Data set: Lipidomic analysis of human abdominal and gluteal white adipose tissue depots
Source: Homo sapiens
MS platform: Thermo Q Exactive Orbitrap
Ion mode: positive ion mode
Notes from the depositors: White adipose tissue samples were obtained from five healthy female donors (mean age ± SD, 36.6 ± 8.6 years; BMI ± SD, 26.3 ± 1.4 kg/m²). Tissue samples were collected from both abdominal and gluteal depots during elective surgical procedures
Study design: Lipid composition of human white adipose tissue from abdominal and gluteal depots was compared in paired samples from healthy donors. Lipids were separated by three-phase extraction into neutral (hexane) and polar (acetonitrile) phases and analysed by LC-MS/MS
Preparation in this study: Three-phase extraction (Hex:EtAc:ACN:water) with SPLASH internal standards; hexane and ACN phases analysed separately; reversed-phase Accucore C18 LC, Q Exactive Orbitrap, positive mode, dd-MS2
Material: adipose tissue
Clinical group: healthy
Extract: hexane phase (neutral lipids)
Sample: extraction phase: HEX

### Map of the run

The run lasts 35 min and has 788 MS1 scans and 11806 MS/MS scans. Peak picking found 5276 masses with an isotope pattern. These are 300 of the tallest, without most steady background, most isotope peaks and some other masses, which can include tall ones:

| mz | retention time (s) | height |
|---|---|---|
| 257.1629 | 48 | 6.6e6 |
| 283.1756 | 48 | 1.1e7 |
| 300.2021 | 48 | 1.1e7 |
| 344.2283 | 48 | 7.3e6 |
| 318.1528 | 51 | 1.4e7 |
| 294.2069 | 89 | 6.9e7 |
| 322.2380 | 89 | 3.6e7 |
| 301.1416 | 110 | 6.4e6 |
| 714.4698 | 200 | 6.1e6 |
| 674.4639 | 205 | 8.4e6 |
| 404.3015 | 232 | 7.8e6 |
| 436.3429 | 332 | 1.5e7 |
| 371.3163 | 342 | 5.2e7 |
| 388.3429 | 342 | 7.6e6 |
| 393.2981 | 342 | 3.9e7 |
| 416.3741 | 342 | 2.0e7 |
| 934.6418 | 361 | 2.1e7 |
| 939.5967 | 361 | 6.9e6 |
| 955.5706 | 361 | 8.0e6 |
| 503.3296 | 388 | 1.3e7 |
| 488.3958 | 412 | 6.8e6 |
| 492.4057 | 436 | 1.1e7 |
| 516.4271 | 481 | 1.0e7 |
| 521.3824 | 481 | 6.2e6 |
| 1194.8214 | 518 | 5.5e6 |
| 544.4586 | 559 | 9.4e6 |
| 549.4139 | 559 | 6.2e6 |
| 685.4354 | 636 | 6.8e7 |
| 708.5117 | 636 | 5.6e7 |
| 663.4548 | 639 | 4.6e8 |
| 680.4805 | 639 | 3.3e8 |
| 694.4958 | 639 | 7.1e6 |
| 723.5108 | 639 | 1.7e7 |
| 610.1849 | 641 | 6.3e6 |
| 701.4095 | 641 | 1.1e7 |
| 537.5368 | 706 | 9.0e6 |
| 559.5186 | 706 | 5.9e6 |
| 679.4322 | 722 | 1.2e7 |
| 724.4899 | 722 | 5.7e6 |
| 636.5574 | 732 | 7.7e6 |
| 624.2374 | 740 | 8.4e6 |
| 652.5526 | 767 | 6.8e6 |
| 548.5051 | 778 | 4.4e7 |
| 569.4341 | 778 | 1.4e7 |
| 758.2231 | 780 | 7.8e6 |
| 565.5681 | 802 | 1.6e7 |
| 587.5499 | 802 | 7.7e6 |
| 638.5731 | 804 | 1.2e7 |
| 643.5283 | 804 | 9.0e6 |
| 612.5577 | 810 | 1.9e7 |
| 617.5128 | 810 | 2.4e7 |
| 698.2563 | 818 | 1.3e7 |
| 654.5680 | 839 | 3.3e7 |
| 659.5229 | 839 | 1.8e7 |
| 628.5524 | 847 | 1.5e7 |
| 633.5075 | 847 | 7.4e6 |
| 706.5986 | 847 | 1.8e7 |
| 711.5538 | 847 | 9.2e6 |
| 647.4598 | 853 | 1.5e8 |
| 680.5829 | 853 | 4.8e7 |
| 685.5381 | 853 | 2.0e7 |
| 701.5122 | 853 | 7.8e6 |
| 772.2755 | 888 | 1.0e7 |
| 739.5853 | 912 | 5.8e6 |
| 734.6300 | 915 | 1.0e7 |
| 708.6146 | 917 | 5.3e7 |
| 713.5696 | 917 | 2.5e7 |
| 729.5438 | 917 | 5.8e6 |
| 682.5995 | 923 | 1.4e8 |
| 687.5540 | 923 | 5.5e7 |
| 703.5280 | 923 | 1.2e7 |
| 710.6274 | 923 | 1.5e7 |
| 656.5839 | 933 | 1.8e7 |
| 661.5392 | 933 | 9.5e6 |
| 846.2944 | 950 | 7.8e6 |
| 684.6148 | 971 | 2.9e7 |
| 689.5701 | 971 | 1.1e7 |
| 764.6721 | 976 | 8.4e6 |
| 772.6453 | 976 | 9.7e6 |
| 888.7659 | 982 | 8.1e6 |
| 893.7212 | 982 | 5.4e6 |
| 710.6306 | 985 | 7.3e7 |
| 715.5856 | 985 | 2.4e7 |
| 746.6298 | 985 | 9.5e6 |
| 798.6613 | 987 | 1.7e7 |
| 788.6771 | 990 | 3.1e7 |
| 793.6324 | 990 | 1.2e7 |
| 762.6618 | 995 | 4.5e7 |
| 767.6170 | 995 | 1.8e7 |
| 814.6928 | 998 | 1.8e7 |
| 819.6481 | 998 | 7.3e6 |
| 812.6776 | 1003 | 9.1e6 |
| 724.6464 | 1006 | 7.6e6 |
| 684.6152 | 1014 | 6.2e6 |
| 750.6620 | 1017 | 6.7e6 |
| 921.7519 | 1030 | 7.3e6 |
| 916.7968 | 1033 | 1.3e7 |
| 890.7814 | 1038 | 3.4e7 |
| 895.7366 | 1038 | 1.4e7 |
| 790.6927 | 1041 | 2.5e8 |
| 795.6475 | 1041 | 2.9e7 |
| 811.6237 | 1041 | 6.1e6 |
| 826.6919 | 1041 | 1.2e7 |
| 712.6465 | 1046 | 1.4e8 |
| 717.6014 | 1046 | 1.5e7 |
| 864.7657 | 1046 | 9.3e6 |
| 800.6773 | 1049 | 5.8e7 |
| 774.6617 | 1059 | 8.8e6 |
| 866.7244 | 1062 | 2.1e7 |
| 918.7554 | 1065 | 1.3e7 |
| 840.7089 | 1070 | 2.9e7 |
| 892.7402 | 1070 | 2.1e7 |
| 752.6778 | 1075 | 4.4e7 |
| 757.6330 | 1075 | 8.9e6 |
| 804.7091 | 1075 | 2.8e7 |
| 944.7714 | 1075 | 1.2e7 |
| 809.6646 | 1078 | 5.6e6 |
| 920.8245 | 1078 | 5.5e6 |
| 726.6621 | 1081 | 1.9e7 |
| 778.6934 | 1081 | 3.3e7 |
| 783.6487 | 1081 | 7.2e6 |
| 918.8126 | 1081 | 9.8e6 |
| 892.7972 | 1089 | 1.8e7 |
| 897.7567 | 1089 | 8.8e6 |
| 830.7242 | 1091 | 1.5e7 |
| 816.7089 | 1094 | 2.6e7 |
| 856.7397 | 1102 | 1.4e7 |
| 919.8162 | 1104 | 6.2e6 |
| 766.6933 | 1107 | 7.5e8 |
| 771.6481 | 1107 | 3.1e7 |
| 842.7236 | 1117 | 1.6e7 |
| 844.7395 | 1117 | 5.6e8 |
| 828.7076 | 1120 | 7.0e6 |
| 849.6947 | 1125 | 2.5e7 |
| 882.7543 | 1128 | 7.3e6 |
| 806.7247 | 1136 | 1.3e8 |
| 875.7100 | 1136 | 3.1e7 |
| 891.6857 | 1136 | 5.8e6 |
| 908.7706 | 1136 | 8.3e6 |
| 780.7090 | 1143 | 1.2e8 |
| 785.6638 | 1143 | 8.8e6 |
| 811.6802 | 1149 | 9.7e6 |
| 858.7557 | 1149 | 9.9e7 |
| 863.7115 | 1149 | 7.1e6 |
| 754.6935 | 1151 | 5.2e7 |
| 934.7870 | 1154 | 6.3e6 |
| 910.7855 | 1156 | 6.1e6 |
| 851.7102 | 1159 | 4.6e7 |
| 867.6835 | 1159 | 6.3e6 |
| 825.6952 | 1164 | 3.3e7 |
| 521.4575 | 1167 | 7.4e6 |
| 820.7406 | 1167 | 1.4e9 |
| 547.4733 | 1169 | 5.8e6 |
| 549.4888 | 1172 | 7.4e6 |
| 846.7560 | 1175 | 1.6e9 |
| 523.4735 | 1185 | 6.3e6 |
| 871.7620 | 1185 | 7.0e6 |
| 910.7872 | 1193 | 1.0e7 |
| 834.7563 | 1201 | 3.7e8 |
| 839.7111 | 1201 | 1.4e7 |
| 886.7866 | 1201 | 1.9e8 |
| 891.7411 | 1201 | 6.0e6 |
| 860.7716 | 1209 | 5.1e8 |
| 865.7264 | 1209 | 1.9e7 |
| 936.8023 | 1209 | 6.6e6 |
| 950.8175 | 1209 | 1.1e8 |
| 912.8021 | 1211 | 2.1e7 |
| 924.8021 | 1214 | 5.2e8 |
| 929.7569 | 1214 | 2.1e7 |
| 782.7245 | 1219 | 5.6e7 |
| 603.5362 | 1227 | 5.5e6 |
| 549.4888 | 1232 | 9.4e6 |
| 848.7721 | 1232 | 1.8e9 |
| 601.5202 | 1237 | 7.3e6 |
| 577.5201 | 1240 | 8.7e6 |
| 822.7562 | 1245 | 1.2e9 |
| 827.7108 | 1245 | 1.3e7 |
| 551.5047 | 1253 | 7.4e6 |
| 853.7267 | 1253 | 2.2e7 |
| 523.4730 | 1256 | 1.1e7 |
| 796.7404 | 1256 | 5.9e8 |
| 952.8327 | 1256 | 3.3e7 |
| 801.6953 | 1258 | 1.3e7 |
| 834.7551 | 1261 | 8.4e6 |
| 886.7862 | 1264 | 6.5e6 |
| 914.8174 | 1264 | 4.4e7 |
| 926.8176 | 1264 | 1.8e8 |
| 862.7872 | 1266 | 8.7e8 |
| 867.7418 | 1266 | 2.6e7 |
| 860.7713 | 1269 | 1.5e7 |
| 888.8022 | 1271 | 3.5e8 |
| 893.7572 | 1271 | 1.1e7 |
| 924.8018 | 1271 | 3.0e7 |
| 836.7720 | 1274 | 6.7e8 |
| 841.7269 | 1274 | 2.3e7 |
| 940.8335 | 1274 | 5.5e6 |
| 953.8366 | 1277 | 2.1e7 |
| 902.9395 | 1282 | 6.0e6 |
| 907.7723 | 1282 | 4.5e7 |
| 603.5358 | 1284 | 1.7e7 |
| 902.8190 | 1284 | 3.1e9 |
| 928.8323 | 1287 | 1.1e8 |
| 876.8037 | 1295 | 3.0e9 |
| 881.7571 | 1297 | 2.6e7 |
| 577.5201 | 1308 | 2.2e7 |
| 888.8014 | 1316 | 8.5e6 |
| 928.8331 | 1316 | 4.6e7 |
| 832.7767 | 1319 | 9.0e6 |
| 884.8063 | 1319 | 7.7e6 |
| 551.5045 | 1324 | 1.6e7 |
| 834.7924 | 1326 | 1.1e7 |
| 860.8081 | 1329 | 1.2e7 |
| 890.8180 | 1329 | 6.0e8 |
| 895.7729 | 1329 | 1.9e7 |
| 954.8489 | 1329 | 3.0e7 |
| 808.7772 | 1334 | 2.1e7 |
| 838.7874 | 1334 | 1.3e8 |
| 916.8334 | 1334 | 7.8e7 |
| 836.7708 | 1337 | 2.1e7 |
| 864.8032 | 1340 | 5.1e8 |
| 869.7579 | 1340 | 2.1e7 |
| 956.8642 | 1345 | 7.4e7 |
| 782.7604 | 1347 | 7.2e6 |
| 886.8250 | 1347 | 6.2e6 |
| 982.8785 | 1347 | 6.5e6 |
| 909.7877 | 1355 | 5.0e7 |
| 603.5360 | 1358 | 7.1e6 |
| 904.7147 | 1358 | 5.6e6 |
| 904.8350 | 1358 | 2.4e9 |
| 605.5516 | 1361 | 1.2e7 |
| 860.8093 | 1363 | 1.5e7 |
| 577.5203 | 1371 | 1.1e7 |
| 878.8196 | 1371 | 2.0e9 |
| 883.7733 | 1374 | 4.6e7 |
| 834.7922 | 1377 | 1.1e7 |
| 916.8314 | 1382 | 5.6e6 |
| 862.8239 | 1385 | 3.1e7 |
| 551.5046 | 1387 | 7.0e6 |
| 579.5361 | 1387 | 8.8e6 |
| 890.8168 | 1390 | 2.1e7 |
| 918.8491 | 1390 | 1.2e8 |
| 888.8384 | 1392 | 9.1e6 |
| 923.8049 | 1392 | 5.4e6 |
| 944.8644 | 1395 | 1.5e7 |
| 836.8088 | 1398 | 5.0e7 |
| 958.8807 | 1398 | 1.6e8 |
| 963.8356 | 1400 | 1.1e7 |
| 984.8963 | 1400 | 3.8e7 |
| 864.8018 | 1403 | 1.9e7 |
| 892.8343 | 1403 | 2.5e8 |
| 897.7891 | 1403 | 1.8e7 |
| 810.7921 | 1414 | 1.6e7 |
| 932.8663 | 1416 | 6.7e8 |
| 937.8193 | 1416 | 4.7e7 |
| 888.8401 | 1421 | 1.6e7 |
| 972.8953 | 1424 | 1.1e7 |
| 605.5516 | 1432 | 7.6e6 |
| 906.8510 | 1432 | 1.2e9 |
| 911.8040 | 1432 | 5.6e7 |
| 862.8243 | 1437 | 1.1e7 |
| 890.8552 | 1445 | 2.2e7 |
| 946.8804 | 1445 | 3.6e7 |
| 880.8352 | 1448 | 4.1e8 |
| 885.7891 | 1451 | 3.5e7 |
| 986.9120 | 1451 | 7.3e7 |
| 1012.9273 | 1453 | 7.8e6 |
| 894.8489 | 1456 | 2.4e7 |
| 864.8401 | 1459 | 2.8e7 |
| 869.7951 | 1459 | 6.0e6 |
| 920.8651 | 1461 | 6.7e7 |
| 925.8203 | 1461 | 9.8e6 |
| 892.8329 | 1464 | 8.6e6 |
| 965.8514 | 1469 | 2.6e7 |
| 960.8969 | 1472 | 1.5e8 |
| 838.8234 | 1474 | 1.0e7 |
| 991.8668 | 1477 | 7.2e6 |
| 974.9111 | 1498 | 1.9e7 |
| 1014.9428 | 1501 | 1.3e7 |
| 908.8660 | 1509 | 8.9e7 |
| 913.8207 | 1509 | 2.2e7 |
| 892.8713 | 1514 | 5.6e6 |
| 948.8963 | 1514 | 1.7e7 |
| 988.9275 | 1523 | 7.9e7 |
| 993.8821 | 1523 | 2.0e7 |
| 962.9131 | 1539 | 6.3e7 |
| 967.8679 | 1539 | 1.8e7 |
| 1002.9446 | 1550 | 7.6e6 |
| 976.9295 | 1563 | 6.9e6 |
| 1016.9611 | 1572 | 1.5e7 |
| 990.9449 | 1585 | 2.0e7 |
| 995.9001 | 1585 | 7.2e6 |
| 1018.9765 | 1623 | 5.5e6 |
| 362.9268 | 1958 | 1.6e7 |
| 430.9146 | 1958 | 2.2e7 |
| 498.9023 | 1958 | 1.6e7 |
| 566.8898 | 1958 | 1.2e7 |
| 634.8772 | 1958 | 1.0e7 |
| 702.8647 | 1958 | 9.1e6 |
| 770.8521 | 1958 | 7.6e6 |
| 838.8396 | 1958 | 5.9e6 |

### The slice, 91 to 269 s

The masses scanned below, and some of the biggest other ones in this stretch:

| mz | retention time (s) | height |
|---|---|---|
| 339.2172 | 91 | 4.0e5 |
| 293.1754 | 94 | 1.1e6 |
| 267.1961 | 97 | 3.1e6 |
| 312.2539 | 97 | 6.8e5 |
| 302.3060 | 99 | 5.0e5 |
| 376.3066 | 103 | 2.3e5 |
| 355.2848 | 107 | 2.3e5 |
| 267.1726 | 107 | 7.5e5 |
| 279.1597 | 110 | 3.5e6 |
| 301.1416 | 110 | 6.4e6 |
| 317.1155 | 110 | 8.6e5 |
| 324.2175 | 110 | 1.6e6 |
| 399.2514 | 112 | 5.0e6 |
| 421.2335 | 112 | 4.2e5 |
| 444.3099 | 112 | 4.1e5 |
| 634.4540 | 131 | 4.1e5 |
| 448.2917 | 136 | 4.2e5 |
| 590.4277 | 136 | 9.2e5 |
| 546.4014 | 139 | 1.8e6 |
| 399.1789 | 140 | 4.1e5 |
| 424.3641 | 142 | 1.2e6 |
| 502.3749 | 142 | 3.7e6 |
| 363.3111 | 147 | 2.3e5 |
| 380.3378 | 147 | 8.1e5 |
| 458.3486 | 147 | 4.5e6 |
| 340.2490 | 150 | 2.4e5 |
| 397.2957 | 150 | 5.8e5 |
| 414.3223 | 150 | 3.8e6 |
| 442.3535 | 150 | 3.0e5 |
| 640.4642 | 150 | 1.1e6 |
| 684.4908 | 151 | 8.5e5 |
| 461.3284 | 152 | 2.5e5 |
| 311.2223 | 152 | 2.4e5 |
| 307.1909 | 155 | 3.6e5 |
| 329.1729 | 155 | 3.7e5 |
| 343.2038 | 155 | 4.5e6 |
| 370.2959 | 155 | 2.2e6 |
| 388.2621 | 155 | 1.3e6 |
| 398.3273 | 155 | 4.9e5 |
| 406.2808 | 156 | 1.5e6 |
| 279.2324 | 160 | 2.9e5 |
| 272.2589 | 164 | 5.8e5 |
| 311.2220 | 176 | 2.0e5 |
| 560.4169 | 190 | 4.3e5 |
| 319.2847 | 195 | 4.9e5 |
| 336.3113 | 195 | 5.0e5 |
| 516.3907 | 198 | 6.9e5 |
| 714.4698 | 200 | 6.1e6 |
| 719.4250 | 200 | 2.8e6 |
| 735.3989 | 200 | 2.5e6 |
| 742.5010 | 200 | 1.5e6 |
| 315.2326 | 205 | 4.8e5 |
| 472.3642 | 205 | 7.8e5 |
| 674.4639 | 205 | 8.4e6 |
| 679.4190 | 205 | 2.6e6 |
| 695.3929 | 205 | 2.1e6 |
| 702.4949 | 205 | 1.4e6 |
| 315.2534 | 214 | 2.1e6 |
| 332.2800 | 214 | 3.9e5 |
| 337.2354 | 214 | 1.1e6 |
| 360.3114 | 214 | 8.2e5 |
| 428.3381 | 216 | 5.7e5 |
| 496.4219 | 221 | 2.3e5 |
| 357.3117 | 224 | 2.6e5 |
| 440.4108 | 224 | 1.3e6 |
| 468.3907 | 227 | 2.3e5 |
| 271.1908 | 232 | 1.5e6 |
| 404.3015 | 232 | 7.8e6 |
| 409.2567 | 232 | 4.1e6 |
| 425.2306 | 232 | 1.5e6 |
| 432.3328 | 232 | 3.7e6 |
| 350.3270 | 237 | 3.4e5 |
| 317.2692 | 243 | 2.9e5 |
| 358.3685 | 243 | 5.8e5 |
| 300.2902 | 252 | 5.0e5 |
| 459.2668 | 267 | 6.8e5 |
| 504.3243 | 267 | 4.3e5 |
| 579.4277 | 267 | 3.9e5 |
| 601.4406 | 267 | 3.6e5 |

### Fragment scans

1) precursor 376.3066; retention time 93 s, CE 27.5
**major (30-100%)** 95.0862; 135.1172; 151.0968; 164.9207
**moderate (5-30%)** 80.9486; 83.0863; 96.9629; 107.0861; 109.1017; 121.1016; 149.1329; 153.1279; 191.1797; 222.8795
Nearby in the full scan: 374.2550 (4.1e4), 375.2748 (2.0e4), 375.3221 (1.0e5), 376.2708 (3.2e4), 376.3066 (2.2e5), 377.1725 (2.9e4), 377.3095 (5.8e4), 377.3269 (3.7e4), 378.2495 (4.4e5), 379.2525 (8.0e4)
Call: Ion formula probably C20H42NO5+.
Annotated peaks: m/z 191.1797 C14H23+; m/z 153.1279 C10H17O+; m/z 151.0968 C6H15O4+; m/z 149.1329 C11H17+; m/z 109.1017 C8H13+; m/z 107.0861 C8H11+; m/z 95.0862 C7H11+; m/z 83.0863 C6H11+

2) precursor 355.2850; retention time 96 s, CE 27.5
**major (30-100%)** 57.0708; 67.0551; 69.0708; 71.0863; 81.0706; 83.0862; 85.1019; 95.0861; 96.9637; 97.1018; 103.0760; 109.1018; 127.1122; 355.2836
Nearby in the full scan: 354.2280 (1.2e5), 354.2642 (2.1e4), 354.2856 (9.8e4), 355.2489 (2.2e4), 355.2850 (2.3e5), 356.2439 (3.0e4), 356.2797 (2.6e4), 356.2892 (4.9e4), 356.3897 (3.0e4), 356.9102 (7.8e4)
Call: By mass alone: 127.1122 C8H15O+, 109.1018 C8H13+, 103.0760 C5H11O2+, 97.1018 C7H13+, 95.0861 C7H11+, 85.1019 C6H13+, 83.0862 C6H11+, 81.0706 C6H9+, 71.0863 C5H11+, 69.0708 C5H9+, 67.0551 C5H7+.

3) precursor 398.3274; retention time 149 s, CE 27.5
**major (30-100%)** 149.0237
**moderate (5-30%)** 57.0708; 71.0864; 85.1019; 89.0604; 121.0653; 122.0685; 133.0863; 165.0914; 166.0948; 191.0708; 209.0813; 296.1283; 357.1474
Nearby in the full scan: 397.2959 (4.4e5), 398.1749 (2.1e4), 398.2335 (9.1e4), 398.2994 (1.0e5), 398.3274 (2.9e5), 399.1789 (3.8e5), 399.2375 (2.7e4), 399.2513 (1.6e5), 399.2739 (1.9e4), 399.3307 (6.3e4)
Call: Likely formula C23H40O4 ([M+NH4]+, ion C23H44NO4+).

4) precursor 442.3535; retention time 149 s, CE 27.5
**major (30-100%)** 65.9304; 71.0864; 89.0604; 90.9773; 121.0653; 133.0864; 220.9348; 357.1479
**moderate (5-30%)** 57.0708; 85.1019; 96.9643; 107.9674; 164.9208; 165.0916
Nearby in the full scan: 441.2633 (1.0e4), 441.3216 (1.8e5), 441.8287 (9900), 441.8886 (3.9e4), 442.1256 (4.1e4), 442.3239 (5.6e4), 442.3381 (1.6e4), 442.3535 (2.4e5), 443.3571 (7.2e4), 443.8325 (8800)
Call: Ion formula probably C25H48NO5+. Some main peaks are unassigned, so the spectrum may be mixed.

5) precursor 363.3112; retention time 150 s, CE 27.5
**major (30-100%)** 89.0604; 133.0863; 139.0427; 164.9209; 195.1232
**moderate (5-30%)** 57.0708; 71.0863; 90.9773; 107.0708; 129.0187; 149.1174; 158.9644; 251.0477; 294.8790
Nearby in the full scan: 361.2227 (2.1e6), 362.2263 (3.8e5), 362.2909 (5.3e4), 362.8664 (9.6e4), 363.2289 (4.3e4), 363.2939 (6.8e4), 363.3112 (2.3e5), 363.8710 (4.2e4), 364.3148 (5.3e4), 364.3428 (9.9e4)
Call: Ion formula C20H43O5+; adduct and structure open. Some main peaks are unassigned, so the spectrum may be mixed. The spectrum may be mixed.

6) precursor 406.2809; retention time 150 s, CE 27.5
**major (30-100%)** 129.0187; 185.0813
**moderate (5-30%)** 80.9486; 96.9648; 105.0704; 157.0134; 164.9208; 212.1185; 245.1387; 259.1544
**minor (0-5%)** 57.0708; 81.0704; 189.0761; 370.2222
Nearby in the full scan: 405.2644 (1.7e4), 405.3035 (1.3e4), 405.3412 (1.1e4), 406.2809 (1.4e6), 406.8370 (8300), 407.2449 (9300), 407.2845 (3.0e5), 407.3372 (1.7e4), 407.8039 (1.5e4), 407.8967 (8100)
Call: Tentatively CCCCCCOC(=O)C(O)(CC(=O)OCCCC)CC(=O)OCCCC or a related isomer (C20H36O7, [M+NH4]+). Class: Carboxylic acids and derivatives.
Possible structures for C20H36O7 [M+NH4]+ (probability): CCCCCCOC(=O)C(O)(CC(=O)OCCCC)CC(=O)OCCCC: 0.41; CCCCCCOC(=O)CC(O)(CC(=O)OCCCC)C(=O)OCCCC (in silico): 0.07; something else: 0.52
Annotated peaks: m/z 259.1544 C13H23O5+; m/z 245.1387 C12H21O5+; m/z 185.0813 C9H13O4+; m/z 157.0134 C6H5O5+; m/z 129.0187 C5H5O4+; m/z 105.0704 C8H9+

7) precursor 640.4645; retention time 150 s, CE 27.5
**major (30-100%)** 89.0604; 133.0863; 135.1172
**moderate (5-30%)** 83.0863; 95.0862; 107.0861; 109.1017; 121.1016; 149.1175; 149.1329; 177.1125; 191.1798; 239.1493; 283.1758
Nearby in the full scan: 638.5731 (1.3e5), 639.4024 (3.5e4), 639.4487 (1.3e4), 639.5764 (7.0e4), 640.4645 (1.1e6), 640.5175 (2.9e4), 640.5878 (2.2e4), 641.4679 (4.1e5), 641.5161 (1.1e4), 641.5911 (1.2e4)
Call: Ion formula probably C32H66NO11+. This spectrum alone may not be enough to confirm it.
Annotated peaks: m/z 283.1758 C12H27O7+; m/z 239.1493 C10H23O6+; m/z 191.1798 C14H23+; m/z 177.1125 C8H17O4+; m/z 149.1329 C11H17+; m/z 149.1175 C7H17O3+; m/z 133.0863 C6H13O3+; m/z 109.1017 C8H13+; m/z 107.0861 C8H11+; m/z 95.0862 C7H11+; m/z 89.0604 C4H9O2+; m/z 83.0863 C6H11+

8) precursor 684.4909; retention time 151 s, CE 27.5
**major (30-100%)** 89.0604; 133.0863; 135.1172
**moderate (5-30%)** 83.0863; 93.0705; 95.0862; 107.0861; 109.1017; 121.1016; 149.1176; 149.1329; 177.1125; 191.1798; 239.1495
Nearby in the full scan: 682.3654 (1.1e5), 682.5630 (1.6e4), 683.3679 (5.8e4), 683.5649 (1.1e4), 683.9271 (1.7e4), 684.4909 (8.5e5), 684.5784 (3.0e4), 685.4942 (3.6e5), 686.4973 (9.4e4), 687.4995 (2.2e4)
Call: Likely formula C34H66O12 ([M+NH4]+, ion C34H70NO12+).
Possible structures for C34H66O12 [M+NH4]+ (probability): CC(C)CC(C)(C#CC(C)(CC(C)C)OCCOCCOCCOCCOCCO)OCCOCCOCCOCCOCCO: 0.35; something else: 0.65
Annotated peaks: m/z 239.1495 C10H23O6+; m/z 191.1798 C14H23+; m/z 177.1125 C8H17O4+; m/z 149.1329 C11H17+; m/z 149.1176 C7H17O3+; m/z 133.0863 C6H13O3+; m/z 109.1017 C8H13+; m/z 107.0861 C8H11+; m/z 95.0862 C7H11+; m/z 93.0705 C7H9+; m/z 89.0604 C4H9O2+; m/z 83.0863 C6H11+

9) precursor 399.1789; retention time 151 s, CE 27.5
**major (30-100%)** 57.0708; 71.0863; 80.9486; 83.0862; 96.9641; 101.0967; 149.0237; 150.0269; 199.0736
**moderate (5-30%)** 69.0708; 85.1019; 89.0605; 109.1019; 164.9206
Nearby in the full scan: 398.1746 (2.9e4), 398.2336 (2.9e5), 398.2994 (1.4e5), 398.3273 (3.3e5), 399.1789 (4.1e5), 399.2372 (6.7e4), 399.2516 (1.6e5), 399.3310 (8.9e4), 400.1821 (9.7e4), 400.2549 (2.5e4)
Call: [M+K]+ of C18H32O7, probably Tributyl citrate, CCCCOC(=O)CC(O)(CC(=O)OCCCC)C(=O)OCCCC. Class: Carboxylic acids and derivatives. This ion alone may not settle the call. The spectrum may be mixed.
Annotated peaks: m/z 199.0736 C8H16KO3+; m/z 149.0237 C8H5O3+; m/z 109.1019 C8H13+; m/z 101.0967 C6H13O+; m/z 89.0605 C4H9O2+; m/z 85.1019 C6H13+; m/z 83.0862 C6H11+; m/z 71.0863 C5H11+; m/z 69.0708 C5H9+; m/z 57.0708 C4H9+ from *CCCC

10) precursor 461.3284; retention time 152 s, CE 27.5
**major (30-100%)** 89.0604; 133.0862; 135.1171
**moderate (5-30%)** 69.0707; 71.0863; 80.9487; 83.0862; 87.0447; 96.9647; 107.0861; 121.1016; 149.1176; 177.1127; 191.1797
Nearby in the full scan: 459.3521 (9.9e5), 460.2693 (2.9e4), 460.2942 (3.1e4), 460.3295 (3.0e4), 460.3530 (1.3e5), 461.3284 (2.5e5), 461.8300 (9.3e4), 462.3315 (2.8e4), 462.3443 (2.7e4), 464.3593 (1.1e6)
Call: By mass alone: 149.1176 C7H17O3+, 107.0861 C8H11+, 89.0604 C4H9O2+, 87.0447 C4H7O2+, 83.0862 C6H11+, 71.0863 C5H11+, 69.0707 C5H9+. Possible markers: 89.0604 (polyethylene glycol unit).

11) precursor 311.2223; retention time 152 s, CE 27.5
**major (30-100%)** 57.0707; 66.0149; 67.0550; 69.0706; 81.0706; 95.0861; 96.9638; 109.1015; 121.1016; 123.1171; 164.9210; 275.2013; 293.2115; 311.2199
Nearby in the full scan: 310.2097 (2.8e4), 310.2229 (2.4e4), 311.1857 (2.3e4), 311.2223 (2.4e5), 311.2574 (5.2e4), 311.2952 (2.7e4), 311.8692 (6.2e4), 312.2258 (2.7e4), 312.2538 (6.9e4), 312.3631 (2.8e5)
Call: Neutral losses: 2 H2O to 275.2013. By mass alone: 109.1015 C8H13+, 95.0861 C7H11+, 81.0706 C6H9+, 69.0706 C5H9+, 67.0550 C5H7+, 57.0707 C4H9+.

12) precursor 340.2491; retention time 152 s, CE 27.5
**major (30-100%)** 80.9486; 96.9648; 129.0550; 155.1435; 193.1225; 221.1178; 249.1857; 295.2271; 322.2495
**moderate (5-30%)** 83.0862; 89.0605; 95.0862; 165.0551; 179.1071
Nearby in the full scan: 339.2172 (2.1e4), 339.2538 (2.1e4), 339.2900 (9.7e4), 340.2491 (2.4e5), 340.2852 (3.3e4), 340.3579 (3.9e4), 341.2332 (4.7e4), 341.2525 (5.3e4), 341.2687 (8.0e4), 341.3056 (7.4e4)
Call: Ion formula probably C19H34NO4+.

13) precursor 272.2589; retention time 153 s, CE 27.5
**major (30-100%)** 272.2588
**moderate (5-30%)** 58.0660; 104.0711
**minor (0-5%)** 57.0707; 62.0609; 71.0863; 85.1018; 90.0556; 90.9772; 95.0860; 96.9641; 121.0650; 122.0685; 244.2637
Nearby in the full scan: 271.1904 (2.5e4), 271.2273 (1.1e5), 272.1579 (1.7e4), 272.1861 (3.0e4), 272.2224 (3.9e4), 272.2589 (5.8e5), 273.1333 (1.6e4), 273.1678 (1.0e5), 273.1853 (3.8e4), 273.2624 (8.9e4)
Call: Tentatively 2-(Dodecyldimethylammonio)acetate, CCCCCCCCCCCC[N+](C)(C)CC(=O)[O-] or a related isomer (C16H33NO2, [M+H]+). Class: Carboxylic acids and derivatives.
Annotated peaks: m/z 272.2588 C16H34NO2+ (precursor); m/z 104.0711 C4H10NO2+; m/z 95.0860 C7H11+; m/z 85.1018 C6H13+; m/z 71.0863 C5H11+; m/z 62.0609 C2H8NO+; m/z 58.0660 C3H8N+; m/z 57.0707 C4H9+

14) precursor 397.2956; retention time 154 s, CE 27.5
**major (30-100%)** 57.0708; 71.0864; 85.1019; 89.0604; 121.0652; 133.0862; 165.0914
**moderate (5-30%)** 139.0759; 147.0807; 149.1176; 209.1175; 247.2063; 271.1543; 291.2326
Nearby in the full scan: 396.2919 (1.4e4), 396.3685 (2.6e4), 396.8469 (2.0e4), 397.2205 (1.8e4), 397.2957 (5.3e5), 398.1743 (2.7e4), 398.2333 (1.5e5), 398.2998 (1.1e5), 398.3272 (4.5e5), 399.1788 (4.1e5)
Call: Likely formula C23H40O5 ([M+H]+, ion C23H41O5+).
Possible structures for C23H40O5 [M+H]+ (probability): CCCCCCC(C)(C)c1ccc(OCCOCCOCCOCCO)cc1: 0.17; nonoxynol 4, CCCCCCCCCc1ccc(OCCOCCOCCOCCO)cc1: 0.15; something else: 0.68
Annotated peaks: m/z 291.2326 C19H31O2+; m/z 247.2063 C17H27O+; m/z 209.1175 C12H17O3+; m/z 165.0914 C10H13O2+; m/z 149.1176 C7H17O3+; m/z 147.0807 C10H11O+; m/z 139.0759 C8H11O2+; m/z 121.0652 C8H9O+; m/z 85.1019 C6H13+; m/z 71.0864 C5H11+; m/z 57.0708 C4H9+

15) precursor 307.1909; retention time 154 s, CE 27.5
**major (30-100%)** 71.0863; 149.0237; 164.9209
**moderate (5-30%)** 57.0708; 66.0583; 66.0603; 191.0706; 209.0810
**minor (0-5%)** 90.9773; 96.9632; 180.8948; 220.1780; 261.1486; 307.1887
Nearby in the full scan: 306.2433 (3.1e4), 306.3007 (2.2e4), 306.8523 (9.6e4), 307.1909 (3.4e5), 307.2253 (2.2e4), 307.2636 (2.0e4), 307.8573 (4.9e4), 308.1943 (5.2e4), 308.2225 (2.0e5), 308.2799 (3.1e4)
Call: Likely formula C18H26O4 ([M+H]+, ion C18H27O4+). Class: Benzene and substituted derivatives.
Possible structures for C18H26O4 [M+H]+ (probability): 2-O-heptyl 1-O-propyl benzene-1,2-dicarboxylate, CCCCCCCOC(=O)c1ccccc1C(=O)OCCC: 0.06; Dipentyl phthalate, CCCCCOC(=O)c1ccccc1C(=O)OCCCCC: 0.04; Diisopentyl phthalate, CC(C)CCOC(=O)c1ccccc1C(=O)OCCC(C)C: 0.04; Ethyl decyl phthalate, CCCCCCCCOC(=O)c1ccccc1C(=O)OCC: 0.04; 1-O-ethyl 2-O-(2-ethylhexyl) benzene-1,2-dicarboxylate, CCCCC(CC)COC(=O)c1ccccc1C(=O)OCC: 0.04; something else: 0.78
Annotated peaks: m/z 307.1887 C18H27O4+ (precursor); m/z 209.0810 C11H13O4+ (loss of C7H14); m/z 191.0706 C11H11O3+; m/z 149.0237 C8H5O3+; m/z 71.0863 C5H11+; m/z 57.0708 C4H9+

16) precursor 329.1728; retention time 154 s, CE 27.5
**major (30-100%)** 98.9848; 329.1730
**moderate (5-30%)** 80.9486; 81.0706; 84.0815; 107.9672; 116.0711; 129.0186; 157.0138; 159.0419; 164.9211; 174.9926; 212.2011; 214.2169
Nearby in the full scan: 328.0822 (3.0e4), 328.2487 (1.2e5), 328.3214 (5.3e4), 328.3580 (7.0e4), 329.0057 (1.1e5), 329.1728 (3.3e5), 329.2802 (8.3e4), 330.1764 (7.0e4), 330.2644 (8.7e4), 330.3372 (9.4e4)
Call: Appears at about the same time as scan 15, and the two masses fit one molecule, C18H26O4, as [M+H]+ there and [M+Na]+ here. From this scan alone: By mass alone: 116.0711 C5H10NO2+, 84.0815 C5H10N+, 81.0706 C6H9+. Possible markers: 84.0815 (lysine or pipecolate immonium). The spectrum may be mixed.

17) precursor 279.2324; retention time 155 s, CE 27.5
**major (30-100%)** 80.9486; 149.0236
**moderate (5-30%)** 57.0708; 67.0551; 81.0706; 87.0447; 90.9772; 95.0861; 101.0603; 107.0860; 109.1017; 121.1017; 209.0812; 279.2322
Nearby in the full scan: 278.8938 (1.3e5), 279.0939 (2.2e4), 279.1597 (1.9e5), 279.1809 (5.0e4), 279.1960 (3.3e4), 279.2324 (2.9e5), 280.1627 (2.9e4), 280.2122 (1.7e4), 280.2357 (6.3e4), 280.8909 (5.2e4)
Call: Ion formula C18H31O2+; adduct and structure open. A better scan would help confirm this. Some main peaks are unassigned, so the spectrum may be mixed. The spectrum may be mixed.

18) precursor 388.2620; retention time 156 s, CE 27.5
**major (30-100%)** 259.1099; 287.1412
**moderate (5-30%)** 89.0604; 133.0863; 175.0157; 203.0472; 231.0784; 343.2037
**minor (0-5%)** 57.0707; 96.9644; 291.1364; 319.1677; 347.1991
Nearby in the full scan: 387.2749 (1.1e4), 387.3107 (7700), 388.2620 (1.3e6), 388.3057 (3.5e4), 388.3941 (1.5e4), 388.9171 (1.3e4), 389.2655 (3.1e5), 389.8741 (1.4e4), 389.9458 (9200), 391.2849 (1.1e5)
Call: Likely formula C20H35O4P ([M+NH4]+, ion C20H39NO4P+).
Annotated peaks: m/z 343.2037 C18H32O4P+ (loss of C2H7N); m/z 287.1412 C14H24O4P+; m/z 259.1099 C12H20O4P+; m/z 231.0784 C10H16O4P+; m/z 203.0472 C8H12O4P+; m/z 175.0157 C6H8O4P+

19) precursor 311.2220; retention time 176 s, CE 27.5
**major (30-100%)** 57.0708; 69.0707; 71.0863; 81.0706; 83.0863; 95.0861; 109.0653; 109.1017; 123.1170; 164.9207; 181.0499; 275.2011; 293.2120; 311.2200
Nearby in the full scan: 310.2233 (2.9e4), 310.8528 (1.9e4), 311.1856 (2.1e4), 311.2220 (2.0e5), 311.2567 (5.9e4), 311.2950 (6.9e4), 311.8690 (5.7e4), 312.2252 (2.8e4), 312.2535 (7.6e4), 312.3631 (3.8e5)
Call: Ion formula C18H31O4+; adduct and structure open.
Annotated peaks: m/z 311.2200 C18H31O4+ (precursor); m/z 293.2120 C18H29O3+ (loss of H2O); m/z 275.2011 C18H27O2+ (loss of 2 H2O); m/z 109.1017 C8H13+; m/z 109.0653 C7H9O+; m/z 95.0861 C7H11+; m/z 83.0863 C6H11+; m/z 81.0706 C6H9+; m/z 71.0863 C5H11+; m/z 69.0707 C5H9+; m/z 57.0708 C4H9+

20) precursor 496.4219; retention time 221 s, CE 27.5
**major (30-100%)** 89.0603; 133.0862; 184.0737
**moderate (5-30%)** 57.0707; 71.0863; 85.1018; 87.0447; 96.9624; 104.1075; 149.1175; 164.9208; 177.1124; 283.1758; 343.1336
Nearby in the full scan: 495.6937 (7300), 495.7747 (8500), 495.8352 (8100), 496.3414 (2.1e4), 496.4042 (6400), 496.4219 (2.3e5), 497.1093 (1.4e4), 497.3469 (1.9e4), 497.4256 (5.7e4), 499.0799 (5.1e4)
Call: By mass alone: 149.1175 C7H17O3+, 133.0862 C6H13O3+, 104.1075 C5H14NO+, 89.0603 C4H9O2+, 87.0447 C4H7O2+, 85.1018 C6H13+, 71.0863 C5H11+, 57.0707 C4H9+. Possible markers: 133.0862 (polyethylene glycol unit), 104.1075 (choline), 89.0603 (polyethylene glycol unit).

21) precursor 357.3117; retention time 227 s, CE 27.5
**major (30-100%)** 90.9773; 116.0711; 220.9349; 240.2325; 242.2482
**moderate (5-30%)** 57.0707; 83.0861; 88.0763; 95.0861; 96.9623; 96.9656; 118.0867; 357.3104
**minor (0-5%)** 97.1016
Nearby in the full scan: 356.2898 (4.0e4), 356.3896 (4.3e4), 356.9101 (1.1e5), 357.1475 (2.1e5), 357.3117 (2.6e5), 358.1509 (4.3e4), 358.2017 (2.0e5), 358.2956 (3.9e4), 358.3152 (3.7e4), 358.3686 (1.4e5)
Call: Ion formula C20H41N2O3+; adduct and structure open.
Annotated peaks: m/z 357.3104 C20H41N2O3+ (precursor); m/z 242.2482 C15H32NO+; m/z 240.2325 C15H30NO+; m/z 118.0867 C5H12NO2+; m/z 116.0711 C5H10NO2+; m/z 97.1016 C7H13+; m/z 95.0861 C7H11+; m/z 88.0763 C4H10NO+; m/z 83.0861 C6H11+; m/z 57.0707 C4H9+

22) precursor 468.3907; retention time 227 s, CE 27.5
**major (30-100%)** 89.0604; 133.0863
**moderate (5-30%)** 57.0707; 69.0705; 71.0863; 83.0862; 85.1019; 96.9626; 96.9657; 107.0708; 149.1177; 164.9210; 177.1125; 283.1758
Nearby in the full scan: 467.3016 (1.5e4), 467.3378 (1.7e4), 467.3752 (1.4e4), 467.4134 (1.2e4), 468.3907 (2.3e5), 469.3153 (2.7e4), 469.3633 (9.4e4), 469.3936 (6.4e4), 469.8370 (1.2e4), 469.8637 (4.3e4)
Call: Tentatively Hexaethylene glycol monododecyl ether, CCCCCCCCCCCCOCCOCCOCCOCCOCCOCCO or a related isomer (C24H50O7, [M+NH4]+). Class: Organooxygen compounds.
Annotated peaks: m/z 283.1758 C12H27O7+; m/z 149.1177 C7H17O3+; m/z 107.0708 C4H11O3+; m/z 85.1019 C6H13+; m/z 83.0862 C6H11+; m/z 71.0863 C5H11+; m/z 69.0705 C5H9+; m/z 57.0707 C4H9+

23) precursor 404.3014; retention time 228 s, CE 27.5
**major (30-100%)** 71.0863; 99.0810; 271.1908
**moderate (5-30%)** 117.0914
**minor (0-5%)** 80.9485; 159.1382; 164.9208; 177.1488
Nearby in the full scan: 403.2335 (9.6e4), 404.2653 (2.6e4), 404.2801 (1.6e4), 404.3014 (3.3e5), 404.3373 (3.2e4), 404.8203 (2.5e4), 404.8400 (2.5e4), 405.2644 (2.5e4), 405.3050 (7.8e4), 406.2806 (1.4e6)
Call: Ion formula C21H42NO6+; adduct and structure open.
Annotated peaks: m/z 271.1908 C15H27O4+; m/z 117.0914 C6H13O2+; m/z 99.0810 C6H11O+; m/z 71.0863 C5H11+

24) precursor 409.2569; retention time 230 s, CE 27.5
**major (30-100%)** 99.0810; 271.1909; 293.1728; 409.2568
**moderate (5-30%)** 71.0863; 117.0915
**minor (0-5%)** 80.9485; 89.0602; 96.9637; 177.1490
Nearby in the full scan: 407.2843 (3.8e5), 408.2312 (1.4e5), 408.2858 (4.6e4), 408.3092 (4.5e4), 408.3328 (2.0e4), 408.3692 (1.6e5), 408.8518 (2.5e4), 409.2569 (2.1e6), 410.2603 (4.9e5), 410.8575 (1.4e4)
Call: Elutes with scan 23, and together they fit one molecule, C21H38O6, as [M+NH4]+ there and [M+Na]+ here. [M+Na]+ of C21H38O6, probably Tricaproin (C6:0), CCCCCC(=O)OCC(COC(=O)CCCCC)OC(=O)CCCCC.
Possible structures for C21H38O6 [M+Na]+ (probability): Tricaproin (C6:0), CCCCCC(=O)OCC(COC(=O)CCCCC)OC(=O)CCCCC: 0.71; 2,3-bis(2-methylpentanoyloxy)propyl 2-methylpentanoate, CCCC(C)C(=O)OCC(COC(=O)C(C)CCC)OC(=O)C(C)CCC: 0.04; 2,3-bis(2-ethylbutanoyloxy)propyl 2-ethylbutanoate, CCC(CC)C(=O)OCC(COC(=O)C(CC)CC)OC(=O)C(CC)CC: 0.04; something else: 0.21
Annotated peaks: m/z 409.2568 C21H38NaO6+ (precursor); m/z 293.1728 C15H26NaO4+; m/z 271.1909 C15H27O4+; m/z 117.0915 C6H13O2+ from *OC(=O)CCCCC; m/z 99.0810 C6H11O+ from *C(=O)CCCCC; m/z 71.0863 C5H11+ from *CCCCC

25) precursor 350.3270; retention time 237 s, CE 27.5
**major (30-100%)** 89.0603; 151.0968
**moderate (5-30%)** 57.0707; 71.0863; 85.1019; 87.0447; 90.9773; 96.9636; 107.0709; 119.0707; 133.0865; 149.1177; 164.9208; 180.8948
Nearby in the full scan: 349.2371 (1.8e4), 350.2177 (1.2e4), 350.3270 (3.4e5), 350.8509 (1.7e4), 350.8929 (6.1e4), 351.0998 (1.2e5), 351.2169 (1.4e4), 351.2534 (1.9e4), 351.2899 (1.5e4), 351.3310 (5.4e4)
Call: Likely formula C19H40O4 ([M+NH4]+, ion C19H44NO4+). Class: Organooxygen compounds.
Possible structures for C19H40O4 [M+NH4]+ (probability): 2-[2-(2-tridecoxyethoxy)ethoxy]ethanol, CCCCCCCCCCCCCOCCOCCOCCO: 0.48; 2-[2-[2-(11-methyldodecoxy)ethoxy]ethoxy]ethanol, CC(C)CCCCCCCCCCOCCOCCOCCO: 0.05; 2-[2-(2-tridecan-2-yloxyethoxy)ethoxy]ethanol, CCCCCCCCCCCC(C)OCCOCCOCCO: 0.03; something else: 0.44
Annotated peaks: m/z 151.0968 C6H15O4+; m/z 149.1177 C7H17O3+; m/z 119.0707 C5H11O3+; m/z 107.0709 C4H11O3+; m/z 87.0447 C4H7O2+; m/z 85.1019 C6H13+; m/z 71.0863 C5H11+; m/z 57.0707 C4H9+

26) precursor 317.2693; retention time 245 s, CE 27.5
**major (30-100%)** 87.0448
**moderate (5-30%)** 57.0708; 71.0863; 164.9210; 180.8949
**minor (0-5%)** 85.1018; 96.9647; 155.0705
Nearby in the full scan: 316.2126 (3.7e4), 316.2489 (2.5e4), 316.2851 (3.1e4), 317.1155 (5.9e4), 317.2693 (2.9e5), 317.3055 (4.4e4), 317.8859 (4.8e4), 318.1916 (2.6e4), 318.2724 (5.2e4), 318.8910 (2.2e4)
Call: Likely formula C18H36O4 ([M+H]+, ion C18H37O4+).
Annotated peaks: m/z 87.0448 C4H7O2+; m/z 71.0863 C5H11+; m/z 57.0708 C4H9+

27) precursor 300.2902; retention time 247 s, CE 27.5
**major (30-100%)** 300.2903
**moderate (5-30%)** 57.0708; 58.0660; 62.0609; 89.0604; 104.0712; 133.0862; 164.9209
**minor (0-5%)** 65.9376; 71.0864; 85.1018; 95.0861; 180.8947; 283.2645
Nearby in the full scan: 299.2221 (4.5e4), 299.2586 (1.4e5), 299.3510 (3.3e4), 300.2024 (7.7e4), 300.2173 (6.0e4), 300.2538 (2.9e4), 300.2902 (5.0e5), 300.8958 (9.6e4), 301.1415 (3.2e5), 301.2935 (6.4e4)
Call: Fragments are those of a N-acylethanolamine. Mass fits NAE 16:0, C18H37NO2, as [M+H]+. Branching and the place of the chain on the backbone are not determined.
Annotated peaks: m/z 300.2903 C18H38NO2+ (precursor); m/z 283.2645 C18H35O2+ (loss of NH3); m/z 104.0712 C4H10NO2+; m/z 95.0861 C7H11+; m/z 85.1018 C6H13+; m/z 71.0864 C5H11+; m/z 62.0609 C2H8NO+; m/z 58.0660 C3H8N+; m/z 57.0708 C4H9+

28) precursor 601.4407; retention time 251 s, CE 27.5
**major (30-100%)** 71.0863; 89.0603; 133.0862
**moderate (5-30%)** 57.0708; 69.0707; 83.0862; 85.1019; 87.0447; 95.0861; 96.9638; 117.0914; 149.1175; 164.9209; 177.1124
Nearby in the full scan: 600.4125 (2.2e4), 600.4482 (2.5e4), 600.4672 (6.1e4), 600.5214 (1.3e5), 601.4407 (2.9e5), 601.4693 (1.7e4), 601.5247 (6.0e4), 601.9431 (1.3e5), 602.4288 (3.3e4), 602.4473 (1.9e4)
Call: By mass alone: 149.1175 C7H17O3+, 133.0862 C6H13O3+, 117.0914 C6H13O2+, 95.0861 C7H11+, 89.0603 C4H9O2+, 87.0447 C4H7O2+, 85.1019 C6H13+, 83.0862 C6H11+, 71.0863 C5H11+, 69.0707 C5H9+, 57.0708 C4H9+. Possible markers: 133.0862 (polyethylene glycol unit), 89.0603 (polyethylene glycol unit). Tentative formulas, best first: C27H61N4O10+ 0.26.

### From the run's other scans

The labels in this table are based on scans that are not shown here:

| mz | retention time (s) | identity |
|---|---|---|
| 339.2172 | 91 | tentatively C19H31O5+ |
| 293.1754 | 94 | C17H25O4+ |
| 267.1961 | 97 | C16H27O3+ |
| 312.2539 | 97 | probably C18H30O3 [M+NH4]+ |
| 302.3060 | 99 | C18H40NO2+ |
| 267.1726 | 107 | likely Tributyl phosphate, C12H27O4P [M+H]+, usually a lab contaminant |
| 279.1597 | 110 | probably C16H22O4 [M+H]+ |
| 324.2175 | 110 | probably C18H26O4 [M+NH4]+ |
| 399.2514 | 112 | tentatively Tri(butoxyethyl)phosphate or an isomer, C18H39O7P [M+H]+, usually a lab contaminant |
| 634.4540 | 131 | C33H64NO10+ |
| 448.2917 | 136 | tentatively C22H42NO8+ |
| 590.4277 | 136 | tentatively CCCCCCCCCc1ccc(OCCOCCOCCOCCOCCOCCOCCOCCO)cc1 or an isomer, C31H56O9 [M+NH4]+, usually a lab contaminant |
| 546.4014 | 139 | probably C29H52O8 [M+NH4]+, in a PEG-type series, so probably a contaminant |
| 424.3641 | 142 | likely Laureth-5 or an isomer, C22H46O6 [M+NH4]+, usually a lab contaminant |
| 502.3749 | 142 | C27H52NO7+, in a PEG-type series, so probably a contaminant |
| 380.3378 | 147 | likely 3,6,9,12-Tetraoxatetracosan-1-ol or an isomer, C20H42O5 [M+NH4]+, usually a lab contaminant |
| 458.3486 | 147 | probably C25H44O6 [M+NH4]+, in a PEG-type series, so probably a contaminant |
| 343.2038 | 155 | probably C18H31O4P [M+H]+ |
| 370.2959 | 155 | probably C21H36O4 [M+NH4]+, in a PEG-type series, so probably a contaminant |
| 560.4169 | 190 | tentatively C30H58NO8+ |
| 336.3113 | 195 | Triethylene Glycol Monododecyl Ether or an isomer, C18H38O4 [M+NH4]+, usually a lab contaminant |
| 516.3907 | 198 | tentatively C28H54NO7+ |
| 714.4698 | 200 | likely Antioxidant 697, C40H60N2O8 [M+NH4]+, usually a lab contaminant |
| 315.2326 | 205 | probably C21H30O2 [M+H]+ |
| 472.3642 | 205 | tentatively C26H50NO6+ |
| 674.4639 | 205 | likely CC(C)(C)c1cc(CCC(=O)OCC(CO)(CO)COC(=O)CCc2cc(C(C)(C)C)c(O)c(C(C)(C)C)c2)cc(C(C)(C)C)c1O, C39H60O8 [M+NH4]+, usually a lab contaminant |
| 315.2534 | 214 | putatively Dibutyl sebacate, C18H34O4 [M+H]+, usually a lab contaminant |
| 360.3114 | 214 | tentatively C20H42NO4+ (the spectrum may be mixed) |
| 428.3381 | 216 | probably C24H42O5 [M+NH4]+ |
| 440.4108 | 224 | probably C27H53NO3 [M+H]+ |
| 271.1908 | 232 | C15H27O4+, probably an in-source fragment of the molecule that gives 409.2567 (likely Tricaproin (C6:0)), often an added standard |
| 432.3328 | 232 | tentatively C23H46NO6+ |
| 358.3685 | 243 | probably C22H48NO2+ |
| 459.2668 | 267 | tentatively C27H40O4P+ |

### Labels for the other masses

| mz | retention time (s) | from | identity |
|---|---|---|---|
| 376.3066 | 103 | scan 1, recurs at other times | tentatively C20H42NO5+ (perhaps background, or a peak's tail) |
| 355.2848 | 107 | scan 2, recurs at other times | unknown (perhaps background, or a peak's tail) |
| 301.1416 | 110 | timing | probably [M+Na]+ of the molecule that gives 279.1597 (C16H22O4) |
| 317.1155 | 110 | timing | probably [M+K]+ of the molecule that gives 279.1597 (C16H22O4) |
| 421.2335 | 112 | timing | probably [M+Na]+ of the molecule that gives 399.2514 (tentatively Tri(butoxyethyl)phosphate or an isomer), usually a lab contaminant |
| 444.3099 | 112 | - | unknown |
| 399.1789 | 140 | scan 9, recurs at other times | likely Tributyl citrate, C18H32O7 [M+K]+ (the spectrum may be mixed), usually a lab contaminant (perhaps background, or a peak's tail) |
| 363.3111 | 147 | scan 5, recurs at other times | probably C20H43O5+ (the spectrum may be mixed) (perhaps background, or a peak's tail) |
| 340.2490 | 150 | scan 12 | tentatively C19H34NO4+ |
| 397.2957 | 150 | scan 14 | probably C23H40O5 [M+H]+ |
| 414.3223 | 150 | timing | probably [M+NH4]+ of the molecule that gives 397.2957 (C23H40O5) |
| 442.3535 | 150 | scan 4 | tentatively C25H48NO5+ (the spectrum may be mixed) |
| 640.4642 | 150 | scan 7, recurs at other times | tentatively C32H66NO11+ (perhaps background, or a peak's tail) |
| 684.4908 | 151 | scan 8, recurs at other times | probably C34H66O12 [M+NH4]+ (perhaps background, or a peak's tail) |
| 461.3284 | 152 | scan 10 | unknown |
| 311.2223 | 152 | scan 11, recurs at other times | unknown (perhaps background, or a peak's tail) |
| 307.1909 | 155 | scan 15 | probably C18H26O4 [M+H]+ |
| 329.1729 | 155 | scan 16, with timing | probably [M+Na]+ of the molecule that gives 307.1909 (C18H26O4) |
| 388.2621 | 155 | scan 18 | probably C20H35O4P [M+NH4]+ |
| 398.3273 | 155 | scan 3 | probably C23H40O4 [M+NH4]+ |
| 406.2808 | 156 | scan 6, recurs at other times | tentatively CCCCCCOC(=O)C(O)(CC(=O)OCCCC)CC(=O)OCCCC or an isomer, C20H36O7 [M+NH4]+, usually a lab contaminant (perhaps background, or a peak's tail) |
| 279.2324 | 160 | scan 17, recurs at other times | probably C18H31O2+ (the spectrum may be mixed) (perhaps background, or a peak's tail) |
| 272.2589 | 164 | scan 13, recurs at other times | tentatively 2-(Dodecyldimethylammonio)acetate or an isomer, C16H33NO2 [M+H]+, usually a lab contaminant (perhaps background, or a peak's tail) |
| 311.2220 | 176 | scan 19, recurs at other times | C18H31O4+ (perhaps background, or a peak's tail) |
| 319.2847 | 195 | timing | probably [M+H]+ of the molecule that gives 336.3113 (Triethylene Glycol Monododecyl Ether or an isomer), usually a lab contaminant |
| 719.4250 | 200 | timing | probably [M+Na]+ of the molecule that gives 714.4698 (likely Antioxidant 697), usually a lab contaminant |
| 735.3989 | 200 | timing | probably [M+K]+ of the molecule that gives 714.4698 (likely Antioxidant 697), usually a lab contaminant |
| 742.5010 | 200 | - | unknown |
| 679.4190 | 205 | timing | probably [M+Na]+ of the molecule that gives 674.4639 (C39H60O8), usually a lab contaminant |
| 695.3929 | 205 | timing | probably [M+K]+ of the molecule that gives 674.4639 (C39H60O8), usually a lab contaminant |
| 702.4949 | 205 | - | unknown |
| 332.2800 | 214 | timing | probably [M+NH4]+ of the molecule that gives 315.2534 (putatively Dibutyl sebacate), usually a lab contaminant |
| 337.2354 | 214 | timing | probably [M+Na]+ of the molecule that gives 315.2534 (putatively Dibutyl sebacate), usually a lab contaminant |
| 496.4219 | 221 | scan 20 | unknown |
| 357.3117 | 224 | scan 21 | C20H41N2O3+ |
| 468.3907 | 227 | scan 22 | tentatively Hexaethylene glycol monododecyl ether or an isomer, C24H50O7 [M+NH4]+, usually a lab contaminant |
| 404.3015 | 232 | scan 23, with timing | probably [M+NH4]+ of the molecule that gives 409.2567 (likely Tricaproin (C6:0)), often an added standard |
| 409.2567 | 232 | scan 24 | likely Tricaproin (C6:0), C21H38O6 [M+Na]+, often an added standard |
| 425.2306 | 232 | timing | probably [M+K]+ of the molecule that gives 409.2567 (likely Tricaproin (C6:0)), often an added standard |
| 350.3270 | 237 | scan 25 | probably C19H40O4 [M+NH4]+ |
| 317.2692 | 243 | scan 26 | probably C18H36O4 [M+H]+ |
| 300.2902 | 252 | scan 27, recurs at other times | NAE 16:0, C18H37NO2 [M+H]+ (perhaps background, or a peak's tail) |
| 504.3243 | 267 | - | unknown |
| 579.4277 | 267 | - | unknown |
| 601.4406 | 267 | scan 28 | unknown |

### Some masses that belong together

- At 110 s, 3 masses probably come from one molecule, C16H22O4: 279.1597 [M+H]+, 301.1416 [M+Na]+ and 317.1155 [M+K]+.
- At 112 s, 2 masses probably come from one molecule, tentatively Tri(butoxyethyl)phosphate or an isomer (C18H39O7P), usually a lab contaminant: 399.2514 [M+H]+ and 421.2335 [M+Na]+.
- At 150 s, 2 masses probably come from one molecule, C23H40O5: 397.2957 [M+H]+ and 414.3223 [M+NH4]+.
- At 155 s, 2 masses probably come from one molecule, C18H26O4: 307.1909 [M+H]+ and 329.1729 [M+Na]+.
- At 195 s, 2 masses probably come from one molecule, Triethylene Glycol Monododecyl Ether or an isomer (C18H38O4), usually a lab contaminant: 336.3113 [M+NH4]+ and 319.2847 [M+H]+.
- At 200 s, 3 masses probably come from one molecule, likely Antioxidant 697 (C40H60N2O8), usually a lab contaminant: 714.4698 [M+NH4]+, 719.4250 [M+Na]+ and 735.3989 [M+K]+.
- At 205 s, 3 masses probably come from one molecule, likely CC(C)(C)c1cc(CCC(=O)OCC(CO)(CO)COC(=O)CCc2cc(C(C)(C)C)c(O)c(C(C)(C)C)c2)cc(C(C)(C)C)c1O (C39H60O8), usually a lab contaminant: 674.4639 [M+NH4]+, 679.4190 [M+Na]+ and 695.3929 [M+K]+.
- At 214 s, 3 masses probably come from one molecule, putatively Dibutyl sebacate (C18H34O4), usually a lab contaminant: 315.2534 [M+H]+, 337.2354 [M+Na]+ and 332.2800 [M+NH4]+.
- At 232 s, 4 masses probably come from one molecule, likely Tricaproin (C6:0) (C21H38O6), often an added standard: 409.2567 [M+Na]+, 404.3015 [M+NH4]+, 425.2306 [M+K]+ and 271.1908 fragment.